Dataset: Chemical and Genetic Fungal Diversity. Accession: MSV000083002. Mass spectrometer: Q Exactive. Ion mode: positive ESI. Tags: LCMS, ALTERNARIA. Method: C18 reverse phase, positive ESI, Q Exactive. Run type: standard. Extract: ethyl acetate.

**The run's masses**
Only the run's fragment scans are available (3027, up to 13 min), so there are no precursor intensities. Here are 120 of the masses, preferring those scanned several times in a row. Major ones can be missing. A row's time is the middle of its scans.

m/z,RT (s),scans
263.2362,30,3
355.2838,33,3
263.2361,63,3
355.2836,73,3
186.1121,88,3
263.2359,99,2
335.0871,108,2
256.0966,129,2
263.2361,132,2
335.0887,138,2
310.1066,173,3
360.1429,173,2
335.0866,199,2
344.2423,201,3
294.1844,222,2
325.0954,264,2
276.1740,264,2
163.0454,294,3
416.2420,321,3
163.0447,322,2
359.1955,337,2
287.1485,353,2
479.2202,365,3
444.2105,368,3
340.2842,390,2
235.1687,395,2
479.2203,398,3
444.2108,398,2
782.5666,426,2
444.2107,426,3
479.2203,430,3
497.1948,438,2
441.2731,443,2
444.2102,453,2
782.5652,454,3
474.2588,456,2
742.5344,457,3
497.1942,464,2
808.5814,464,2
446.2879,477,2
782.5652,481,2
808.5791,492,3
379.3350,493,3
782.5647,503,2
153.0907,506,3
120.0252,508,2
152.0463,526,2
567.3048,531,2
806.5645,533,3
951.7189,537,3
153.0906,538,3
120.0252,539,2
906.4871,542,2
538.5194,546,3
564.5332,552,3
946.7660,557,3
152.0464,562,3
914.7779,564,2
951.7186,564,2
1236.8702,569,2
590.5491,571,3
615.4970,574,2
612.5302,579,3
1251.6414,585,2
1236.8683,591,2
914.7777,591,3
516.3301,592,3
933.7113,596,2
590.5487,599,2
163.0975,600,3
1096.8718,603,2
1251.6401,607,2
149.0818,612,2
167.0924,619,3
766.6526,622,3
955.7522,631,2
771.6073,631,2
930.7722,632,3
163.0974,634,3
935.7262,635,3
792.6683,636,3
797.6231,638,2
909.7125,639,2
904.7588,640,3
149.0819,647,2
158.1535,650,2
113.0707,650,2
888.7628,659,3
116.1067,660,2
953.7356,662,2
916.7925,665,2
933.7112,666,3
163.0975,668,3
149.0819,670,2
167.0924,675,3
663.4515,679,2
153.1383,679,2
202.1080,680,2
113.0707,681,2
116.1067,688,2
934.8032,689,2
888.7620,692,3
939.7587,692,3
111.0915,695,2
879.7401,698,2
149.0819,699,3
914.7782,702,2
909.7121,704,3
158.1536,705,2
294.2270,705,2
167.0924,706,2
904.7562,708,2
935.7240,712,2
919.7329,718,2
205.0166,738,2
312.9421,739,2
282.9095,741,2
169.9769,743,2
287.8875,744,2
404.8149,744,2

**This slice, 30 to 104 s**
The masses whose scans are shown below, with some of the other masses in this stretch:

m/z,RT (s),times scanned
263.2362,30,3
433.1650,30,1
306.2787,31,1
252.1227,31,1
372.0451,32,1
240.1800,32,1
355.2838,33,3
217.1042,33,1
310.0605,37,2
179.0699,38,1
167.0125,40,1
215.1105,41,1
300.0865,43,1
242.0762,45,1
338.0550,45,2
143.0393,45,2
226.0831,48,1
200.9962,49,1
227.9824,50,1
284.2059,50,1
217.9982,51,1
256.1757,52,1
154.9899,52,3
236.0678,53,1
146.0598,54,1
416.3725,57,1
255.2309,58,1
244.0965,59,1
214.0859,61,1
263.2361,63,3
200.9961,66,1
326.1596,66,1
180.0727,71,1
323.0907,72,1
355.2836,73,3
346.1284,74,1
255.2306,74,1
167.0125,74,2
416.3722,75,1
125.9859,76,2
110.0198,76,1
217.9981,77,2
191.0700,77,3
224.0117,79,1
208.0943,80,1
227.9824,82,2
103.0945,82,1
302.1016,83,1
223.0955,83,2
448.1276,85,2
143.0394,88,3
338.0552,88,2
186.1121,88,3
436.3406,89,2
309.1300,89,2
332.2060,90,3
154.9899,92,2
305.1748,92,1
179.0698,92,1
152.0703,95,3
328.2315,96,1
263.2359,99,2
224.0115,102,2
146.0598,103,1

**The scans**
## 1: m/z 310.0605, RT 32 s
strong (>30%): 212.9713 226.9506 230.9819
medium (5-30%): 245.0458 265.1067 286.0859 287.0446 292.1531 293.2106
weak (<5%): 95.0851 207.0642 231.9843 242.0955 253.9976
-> Reads as inorganic or metal-containing ion.

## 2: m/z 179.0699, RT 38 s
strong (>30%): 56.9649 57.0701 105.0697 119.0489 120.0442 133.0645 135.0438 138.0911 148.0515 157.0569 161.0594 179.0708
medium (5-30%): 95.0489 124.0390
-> Ion C10H11O3+, likely [M+H]+ of C10H10O3; structure open.

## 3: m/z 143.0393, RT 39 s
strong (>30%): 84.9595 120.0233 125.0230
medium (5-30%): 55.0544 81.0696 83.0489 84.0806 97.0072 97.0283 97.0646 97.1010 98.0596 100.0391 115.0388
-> Fragments with one fitting formula: 98.0596 C5H8NO+, 97.0646 C6H9O+, 83.0489 C5H7O+, 81.0696 C6H9+. Formula: undetermined. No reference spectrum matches.

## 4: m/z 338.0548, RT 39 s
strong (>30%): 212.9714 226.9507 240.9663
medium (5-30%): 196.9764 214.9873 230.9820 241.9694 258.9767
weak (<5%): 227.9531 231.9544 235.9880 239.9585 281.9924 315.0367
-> Reads as inorganic or metal-containing ion.

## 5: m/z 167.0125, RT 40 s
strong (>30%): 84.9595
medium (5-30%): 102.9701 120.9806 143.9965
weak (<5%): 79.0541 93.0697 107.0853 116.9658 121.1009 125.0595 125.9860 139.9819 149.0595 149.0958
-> Reads as inorganic or metal-containing ion.

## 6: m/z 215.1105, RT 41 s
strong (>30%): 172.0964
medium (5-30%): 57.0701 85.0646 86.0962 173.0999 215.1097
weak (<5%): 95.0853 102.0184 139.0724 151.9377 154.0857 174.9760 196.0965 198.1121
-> Composition C10H16NO4+; not identified further. What was isolated is the M+1 isotope of that ion.

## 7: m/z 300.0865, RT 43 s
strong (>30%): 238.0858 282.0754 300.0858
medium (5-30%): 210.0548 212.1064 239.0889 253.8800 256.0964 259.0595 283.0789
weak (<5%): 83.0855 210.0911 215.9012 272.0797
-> Ion C16H14NO5+, likely [M+H]+ of C16H13NO5; structure open.
Fragment ions:
  m/z 300.0858 precursor
  m/z 282.0754 C16H12NO4+ loss of H2O
  m/z 259.0595 C14H11O5+ loss of C2H3N
  m/z 256.0964 C15H14NO3+ loss of CO2
  m/z 238.0858 C15H12NO2+ loss of CH2O3
  m/z 212.1064 C14H14NO+ loss of C2O4
  m/z 210.0911 C14H12NO+ loss of C2H2O4
  m/z 210.0548 C13H8NO2+ loss of C3H6O3

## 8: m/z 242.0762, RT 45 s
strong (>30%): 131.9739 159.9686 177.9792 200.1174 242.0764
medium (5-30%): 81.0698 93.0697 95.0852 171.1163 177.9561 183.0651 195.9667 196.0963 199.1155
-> Formula: undetermined. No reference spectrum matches.

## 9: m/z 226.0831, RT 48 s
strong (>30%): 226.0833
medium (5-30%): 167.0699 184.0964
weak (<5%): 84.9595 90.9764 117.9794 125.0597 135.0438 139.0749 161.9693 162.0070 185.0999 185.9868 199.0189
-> Ion formula probably C12H13NNaO2+. This ion alone may not settle the call.
Fragment ions:
  m/z 226.0833 precursor
  m/z 167.0699 C10H10NNa+•
  m/z 139.0749 C8H11O2+ loss of C4H2NNa
  m/z 135.0438 C8H7O2+ loss of C4H6NNa
  m/z 125.0597 C7H9O2+ loss of C5H4NNa

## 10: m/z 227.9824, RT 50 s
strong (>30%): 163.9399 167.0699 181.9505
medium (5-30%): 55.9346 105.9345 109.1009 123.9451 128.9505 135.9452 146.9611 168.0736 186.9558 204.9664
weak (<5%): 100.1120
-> Likely iron adduct ion: FeC6H8N2O4+.

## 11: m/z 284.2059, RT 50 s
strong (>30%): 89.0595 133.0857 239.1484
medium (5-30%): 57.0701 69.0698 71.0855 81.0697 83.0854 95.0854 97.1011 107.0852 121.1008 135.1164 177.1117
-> Tentatively 3,6,9,12,15-Pentaoxaheptadecan-1-ol, CCOCCOCCOCCOCCOCCO (C12H26O6, [M+NH4]+). Likely class: Organooxygen compounds.
Candidates for C12H26O6 [M+NH4]+, with the chance of each:
  0.51 3,6,9,12,15-Pentaoxaheptadecan-1-ol, CCOCCOCCOCCOCCOCCO
  0.49 none of these
Fragment ions:
  m/z 239.1484 C10H23O6+ loss of C2H7N
  m/z 135.1164 C10H15+
  m/z 133.0857 C6H13O3+
  m/z 121.1008 C9H13+
  m/z 107.0852 C8H11+
  m/z 97.1011 C7H13+
  m/z 95.0854 C7H11+
  m/z 89.0595 C4H9O2+
  m/z 83.0854 C6H11+
  m/z 81.0697 C6H9+
  m/z 71.0855 C5H11+
  m/z 69.0698 C5H9+
  m/z 57.0701 C4H9+

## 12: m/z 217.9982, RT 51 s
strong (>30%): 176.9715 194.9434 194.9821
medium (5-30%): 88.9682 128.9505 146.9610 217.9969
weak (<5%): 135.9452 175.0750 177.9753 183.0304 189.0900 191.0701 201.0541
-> Reads as inorganic or metal-containing ion.

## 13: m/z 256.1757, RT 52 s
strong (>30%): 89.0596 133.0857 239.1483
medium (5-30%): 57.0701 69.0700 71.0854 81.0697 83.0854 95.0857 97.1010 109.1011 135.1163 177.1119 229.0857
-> Tentatively pentaethylene glycol, OCCOCCOCCOCCOCCO (C10H22O6, [M+NH4]+).
Candidates for C10H22O6 [M+NH4]+, with the chance of each:
  0.50 pentaethylene glycol, OCCOCCOCCOCCOCCO
  0.50 none of these
Fragment ions:
  m/z 239.1483 C10H23O6+ loss of NH3
  m/z 177.1119 C8H17O4+
  m/z 133.0857 C6H13O3+
  m/z 109.1011 C8H13+
  m/z 97.1010 C7H13+
  m/z 95.0857 C7H11+
  m/z 89.0596 C4H9O2+
  m/z 83.0854 C6H11+
  m/z 81.0697 C6H9+
  m/z 71.0854 C5H11+
  m/z 69.0700 C5H9+
  m/z 57.0701 C4H9+

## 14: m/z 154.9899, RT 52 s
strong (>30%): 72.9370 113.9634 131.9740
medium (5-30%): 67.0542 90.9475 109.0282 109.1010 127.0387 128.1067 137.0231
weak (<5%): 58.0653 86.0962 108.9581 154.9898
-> Reads as inorganic or metal-containing ion.

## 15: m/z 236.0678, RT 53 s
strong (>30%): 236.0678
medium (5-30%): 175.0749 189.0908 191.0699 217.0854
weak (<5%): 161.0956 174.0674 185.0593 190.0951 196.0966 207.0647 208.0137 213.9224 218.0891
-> Formula: undetermined. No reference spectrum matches.

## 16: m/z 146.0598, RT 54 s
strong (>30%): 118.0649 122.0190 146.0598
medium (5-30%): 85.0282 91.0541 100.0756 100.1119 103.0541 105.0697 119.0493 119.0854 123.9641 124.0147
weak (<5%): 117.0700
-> Ion formula probably C9H8NO+.

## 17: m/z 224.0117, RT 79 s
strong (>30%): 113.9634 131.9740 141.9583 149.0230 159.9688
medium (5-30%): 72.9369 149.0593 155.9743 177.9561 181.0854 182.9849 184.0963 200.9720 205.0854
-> Likely iron adduct ion: FeC7H10N3O2+.

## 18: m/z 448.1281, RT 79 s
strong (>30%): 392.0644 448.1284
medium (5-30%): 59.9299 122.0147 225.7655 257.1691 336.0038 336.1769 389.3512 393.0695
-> Ranked ion formulas (unconfirmed): C18H28NO8P2+ 0.12. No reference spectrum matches.

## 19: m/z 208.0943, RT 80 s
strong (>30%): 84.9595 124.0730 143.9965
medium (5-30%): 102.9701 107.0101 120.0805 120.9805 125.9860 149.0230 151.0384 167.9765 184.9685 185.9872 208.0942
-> Ion formula probably C9H15NNaO3+. The call may need more than this one scan. Some main peaks are unassigned, so the spectrum may be mixed.

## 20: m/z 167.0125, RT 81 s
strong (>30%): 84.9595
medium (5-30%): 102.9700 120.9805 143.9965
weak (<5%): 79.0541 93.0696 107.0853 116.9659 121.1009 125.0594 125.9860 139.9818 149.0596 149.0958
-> Reads as inorganic or metal-containing ion.

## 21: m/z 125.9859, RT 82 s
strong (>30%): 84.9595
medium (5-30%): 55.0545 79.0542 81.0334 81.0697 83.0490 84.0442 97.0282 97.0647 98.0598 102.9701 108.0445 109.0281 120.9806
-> Formula: undetermined. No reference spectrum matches.

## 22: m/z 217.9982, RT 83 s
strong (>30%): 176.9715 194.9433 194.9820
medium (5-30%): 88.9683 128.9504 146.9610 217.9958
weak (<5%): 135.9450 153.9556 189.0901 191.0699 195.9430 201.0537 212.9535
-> Reads as inorganic or metal-containing ion.

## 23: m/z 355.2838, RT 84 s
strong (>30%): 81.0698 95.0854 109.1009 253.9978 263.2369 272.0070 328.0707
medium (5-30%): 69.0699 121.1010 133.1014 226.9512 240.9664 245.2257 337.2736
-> Composition C21H39O4+; not identified further.
Fragment ions:
  m/z 337.2736 C21H37O3+ loss of H2O
  m/z 263.2369 C18H31O+ loss of C3H8O3
  m/z 245.2257 C18H29+
  m/z 133.1014 C10H13+
  m/z 121.1010 C9H13+
  m/z 109.1009 C8H13+
  m/z 95.0854 C7H11+
  m/z 81.0698 C6H9+
  m/z 69.0699 C5H9+

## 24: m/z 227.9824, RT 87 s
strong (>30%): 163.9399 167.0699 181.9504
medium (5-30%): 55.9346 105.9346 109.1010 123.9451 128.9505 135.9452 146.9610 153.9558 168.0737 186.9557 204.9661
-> Likely iron adduct ion: FeC6H8N2O4+.

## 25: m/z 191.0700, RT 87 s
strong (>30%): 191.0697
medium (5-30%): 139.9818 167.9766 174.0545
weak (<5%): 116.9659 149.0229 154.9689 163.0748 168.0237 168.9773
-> Ion formula probably C11H11O3+. A better scan would help confirm this.

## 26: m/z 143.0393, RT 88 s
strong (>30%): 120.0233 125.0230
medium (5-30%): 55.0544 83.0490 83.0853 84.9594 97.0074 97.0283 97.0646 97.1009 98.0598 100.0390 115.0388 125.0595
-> Fragments with one fitting formula: 98.0598 C5H8NO+, 97.0646 C6H9O+, 83.0490 C5H7O+. Formula: undetermined. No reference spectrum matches.

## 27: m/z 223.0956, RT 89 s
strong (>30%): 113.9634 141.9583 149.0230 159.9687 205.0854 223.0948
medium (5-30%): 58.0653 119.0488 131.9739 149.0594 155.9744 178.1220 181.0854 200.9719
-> Ion C12H15O4+, likely [M+H]+ of C12H14O4; structure open. Some main peaks are unassigned, so the spectrum may be mixed.

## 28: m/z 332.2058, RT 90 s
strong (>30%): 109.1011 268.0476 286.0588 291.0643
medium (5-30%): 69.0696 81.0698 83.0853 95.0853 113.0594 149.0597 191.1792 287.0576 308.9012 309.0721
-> Ion formula probably C16H30NO6+. A better scan would help confirm this. Some main peaks are unassigned, so the spectrum may be mixed.

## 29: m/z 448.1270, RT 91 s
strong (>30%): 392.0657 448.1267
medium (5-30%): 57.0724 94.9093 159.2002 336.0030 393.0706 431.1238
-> Neutral losses: C4H8 to 392.0657. Ranked ion formulas (unconfirmed): C22H27ClN3OS2+ 0.64. If right, neutral C22H26ClN3OS2, [M+H]+. If C22H27ClN3OS2+: assigned product ions: 392.0657 C18H19ClN3OS2+, 336.0030 C14H11ClN3OS2+. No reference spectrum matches.

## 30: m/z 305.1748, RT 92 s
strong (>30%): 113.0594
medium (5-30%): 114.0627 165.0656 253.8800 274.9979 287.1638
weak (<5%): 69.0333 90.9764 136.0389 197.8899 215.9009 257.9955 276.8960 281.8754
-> Ion C18H25O4+, likely [M+H]+ of C18H24O4; structure open. A better scan would help confirm this.
Candidates for C18H24O4 [M+H]+, with the chance of each:
  0.09 prosolanapyrone II, CC=CC=CCCCCC=Cc1cc(OC)c(CO)c(=O)o1
  0.08 solanapyrone E, COc1cc(C2C(C)C=CC3CCCCC32)oc(=O)c1CO
  0.83 none of these
Fragment ions:
  m/z 287.1638 C18H23O3+ loss of H2O
  m/z 113.0594 C6H9O2+ loss of C12H16O2
  m/z 69.0333 C4H5O+

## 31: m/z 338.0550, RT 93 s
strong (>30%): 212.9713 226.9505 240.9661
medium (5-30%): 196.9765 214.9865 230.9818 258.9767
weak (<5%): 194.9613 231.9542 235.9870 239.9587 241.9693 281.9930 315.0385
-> Reads as inorganic or metal-containing ion.

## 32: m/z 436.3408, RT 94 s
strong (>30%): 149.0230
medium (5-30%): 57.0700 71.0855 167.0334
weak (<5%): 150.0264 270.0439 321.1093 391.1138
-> Ion C26H46NO4+, likely [M+NH4]+ of C26H42O4; structure open. Likely class: Benzene and substituted derivatives.
Candidates for C26H42O4 [M+NH4]+, with the chance of each:
  0.11 Dinonyl phthalate, CCCCCCCCCOC(=O)c1ccccc1C(=O)OCCCCCCCCC
  0.05 Octyl decyl phthalate, CCCCCCCCCCOC(=O)c1ccccc1C(=O)OCCCCCCCC
  0.04 1-O-heptyl 2-O-undecyl benzene-1,2-dicarboxylate, CCCCCCCCCCCOC(=O)c1ccccc1C(=O)OCCCCCCC
  0.03 bis(2-ethylheptyl) benzene-1,2-dicarboxylate, CCCCCC(CC)COC(=O)c1ccccc1C(=O)OCC(CC)CCCCC
  0.77 none of these
Fragment ions:
  m/z 167.0334 C8H7O4+
  m/z 149.0230 C8H5O3+
  m/z 71.0855 C5H11+
  m/z 57.0700 C4H9+

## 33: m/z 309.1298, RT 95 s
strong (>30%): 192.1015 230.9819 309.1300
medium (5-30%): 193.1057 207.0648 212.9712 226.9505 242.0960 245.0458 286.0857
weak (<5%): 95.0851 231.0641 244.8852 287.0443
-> Ion formula probably C14H22NaO6+. This ion alone may not settle the call. Some main peaks are unassigned, so the spectrum may be mixed.

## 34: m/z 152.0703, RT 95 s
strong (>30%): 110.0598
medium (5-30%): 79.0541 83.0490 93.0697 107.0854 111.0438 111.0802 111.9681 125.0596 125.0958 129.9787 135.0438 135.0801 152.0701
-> Ion C8H10NO2+, likely [M+H]+ of C8H9NO2; structure open.
Candidates for C8H9NO2 [M+H]+, with the chance of each:
  0.15 Acetaminophen, CC(=O)Nc1ccc(O)cc1
  0.06 2-Acetamidophenol, CC(=O)Nc1ccccc1O
  0.04 3-Acetamidophenol, CC(=O)Nc1cccc(O)c1
  0.75 none of these
Fragment ions:
  m/z 152.0701 precursor
  m/z 135.0438 C8H7O2+ loss of NH3
  m/z 125.0596 C7H9O2+ loss of HCN
  m/z 111.0438 C6H7O2+ loss of C2H3N
  m/z 110.0598 C6H8NO+ loss of C2H2O
  m/z 93.0697 C7H9+ loss of CHNO2
  m/z 83.0490 C5H7O+ loss of C3H3NO
  m/z 79.0541 C6H7+ loss of C2H3NO2

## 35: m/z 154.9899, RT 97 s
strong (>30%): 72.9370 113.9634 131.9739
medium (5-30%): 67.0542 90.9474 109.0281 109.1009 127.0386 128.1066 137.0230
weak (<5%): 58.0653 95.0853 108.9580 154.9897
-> Reads as inorganic or metal-containing ion.

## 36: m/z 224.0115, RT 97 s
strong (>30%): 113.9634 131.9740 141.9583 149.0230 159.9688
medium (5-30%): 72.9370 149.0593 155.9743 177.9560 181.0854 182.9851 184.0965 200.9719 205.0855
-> Likely iron adduct ion: FeC7H10N3O2+.

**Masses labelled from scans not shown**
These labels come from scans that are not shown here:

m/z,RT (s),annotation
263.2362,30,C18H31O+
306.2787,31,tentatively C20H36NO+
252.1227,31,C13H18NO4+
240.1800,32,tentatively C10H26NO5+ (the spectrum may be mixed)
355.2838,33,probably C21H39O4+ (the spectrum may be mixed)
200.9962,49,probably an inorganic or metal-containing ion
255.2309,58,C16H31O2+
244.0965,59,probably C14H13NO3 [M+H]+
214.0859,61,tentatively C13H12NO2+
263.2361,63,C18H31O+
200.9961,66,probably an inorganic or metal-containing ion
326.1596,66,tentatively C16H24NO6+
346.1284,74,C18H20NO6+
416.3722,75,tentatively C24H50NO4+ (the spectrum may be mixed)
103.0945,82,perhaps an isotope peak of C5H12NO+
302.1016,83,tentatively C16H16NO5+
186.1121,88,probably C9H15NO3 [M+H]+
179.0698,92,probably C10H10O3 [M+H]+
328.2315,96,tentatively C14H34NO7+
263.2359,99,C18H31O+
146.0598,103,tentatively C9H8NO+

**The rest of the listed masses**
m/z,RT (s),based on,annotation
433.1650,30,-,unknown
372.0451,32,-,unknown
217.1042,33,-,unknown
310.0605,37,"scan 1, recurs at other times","probably an inorganic or metal-containing ion (perhaps background, or a peak's tail)"
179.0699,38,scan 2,probably C10H10O3 [M+H]+
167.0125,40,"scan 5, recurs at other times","probably an inorganic or metal-containing ion (perhaps background, or a peak's tail)"
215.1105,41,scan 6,perhaps an isotope peak of C10H16NO4+
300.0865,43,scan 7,probably C16H13NO5 [M+H]+
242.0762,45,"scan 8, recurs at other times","unknown (perhaps background, or a peak's tail)"
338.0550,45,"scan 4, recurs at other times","probably an inorganic or metal-containing ion (perhaps background, or a peak's tail)"
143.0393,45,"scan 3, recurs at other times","unknown (perhaps background, or a peak's tail)"
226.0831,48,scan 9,tentatively C12H13NNaO2+
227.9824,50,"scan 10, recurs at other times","probably an iron adduct ion (perhaps background, or a peak's tail)"
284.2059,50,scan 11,"tentatively 3,6,9,12,15-Pentaoxaheptadecan-1-ol, C12H26O6 [M+NH4]+, usually a lab contaminant"
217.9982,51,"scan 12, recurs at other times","probably an inorganic or metal-containing ion (perhaps background, or a peak's tail)"
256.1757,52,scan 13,"tentatively pentaethylene glycol, C10H22O6 [M+NH4]+, usually a lab contaminant"
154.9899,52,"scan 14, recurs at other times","probably an inorganic or metal-containing ion (perhaps background, or a peak's tail)"
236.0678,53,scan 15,unknown
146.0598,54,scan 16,tentatively C9H8NO+
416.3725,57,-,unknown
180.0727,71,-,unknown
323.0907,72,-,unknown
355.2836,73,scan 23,C21H39O4+
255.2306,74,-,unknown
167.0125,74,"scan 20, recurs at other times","probably an inorganic or metal-containing ion (perhaps background, or a peak's tail)"
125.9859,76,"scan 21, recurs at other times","unknown (perhaps background, or a peak's tail)"
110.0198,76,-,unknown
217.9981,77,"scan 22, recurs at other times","probably an inorganic or metal-containing ion (perhaps background, or a peak's tail)"
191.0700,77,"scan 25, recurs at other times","tentatively C11H11O3+ (perhaps background, or a peak's tail)"
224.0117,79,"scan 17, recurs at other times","probably an iron adduct ion (perhaps background, or a peak's tail)"
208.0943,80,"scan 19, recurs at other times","tentatively C9H15NNaO3+ (the spectrum may be mixed) (perhaps background, or a peak's tail)"
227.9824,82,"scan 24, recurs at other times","probably an iron adduct ion (perhaps background, or a peak's tail)"
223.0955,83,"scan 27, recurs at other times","probably C12H14O4 [M+H]+ (the spectrum may be mixed) (perhaps background, or a peak's tail)"
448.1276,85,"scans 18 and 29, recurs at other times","unknown (perhaps background, or a peak's tail)"
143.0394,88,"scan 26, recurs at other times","unknown (perhaps background, or a peak's tail)"
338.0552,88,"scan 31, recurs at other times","probably an inorganic or metal-containing ion (perhaps background, or a peak's tail)"
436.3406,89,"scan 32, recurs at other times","probably C26H42O4 [M+NH4]+ (perhaps background, or a peak's tail)"
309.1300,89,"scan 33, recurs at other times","tentatively C14H22NaO6+ (the spectrum may be mixed) (perhaps background, or a peak's tail)"
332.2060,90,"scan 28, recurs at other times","tentatively C16H30NO6+ (the spectrum may be mixed) (perhaps background, or a peak's tail)"
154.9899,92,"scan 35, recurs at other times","probably an inorganic or metal-containing ion (perhaps background, or a peak's tail)"
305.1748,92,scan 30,probably C18H24O4 [M+H]+
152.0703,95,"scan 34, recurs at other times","probably C8H9NO2 [M+H]+ (perhaps background, or a peak's tail)"
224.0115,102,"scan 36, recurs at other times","probably an iron adduct ion (perhaps background, or a peak's tail)"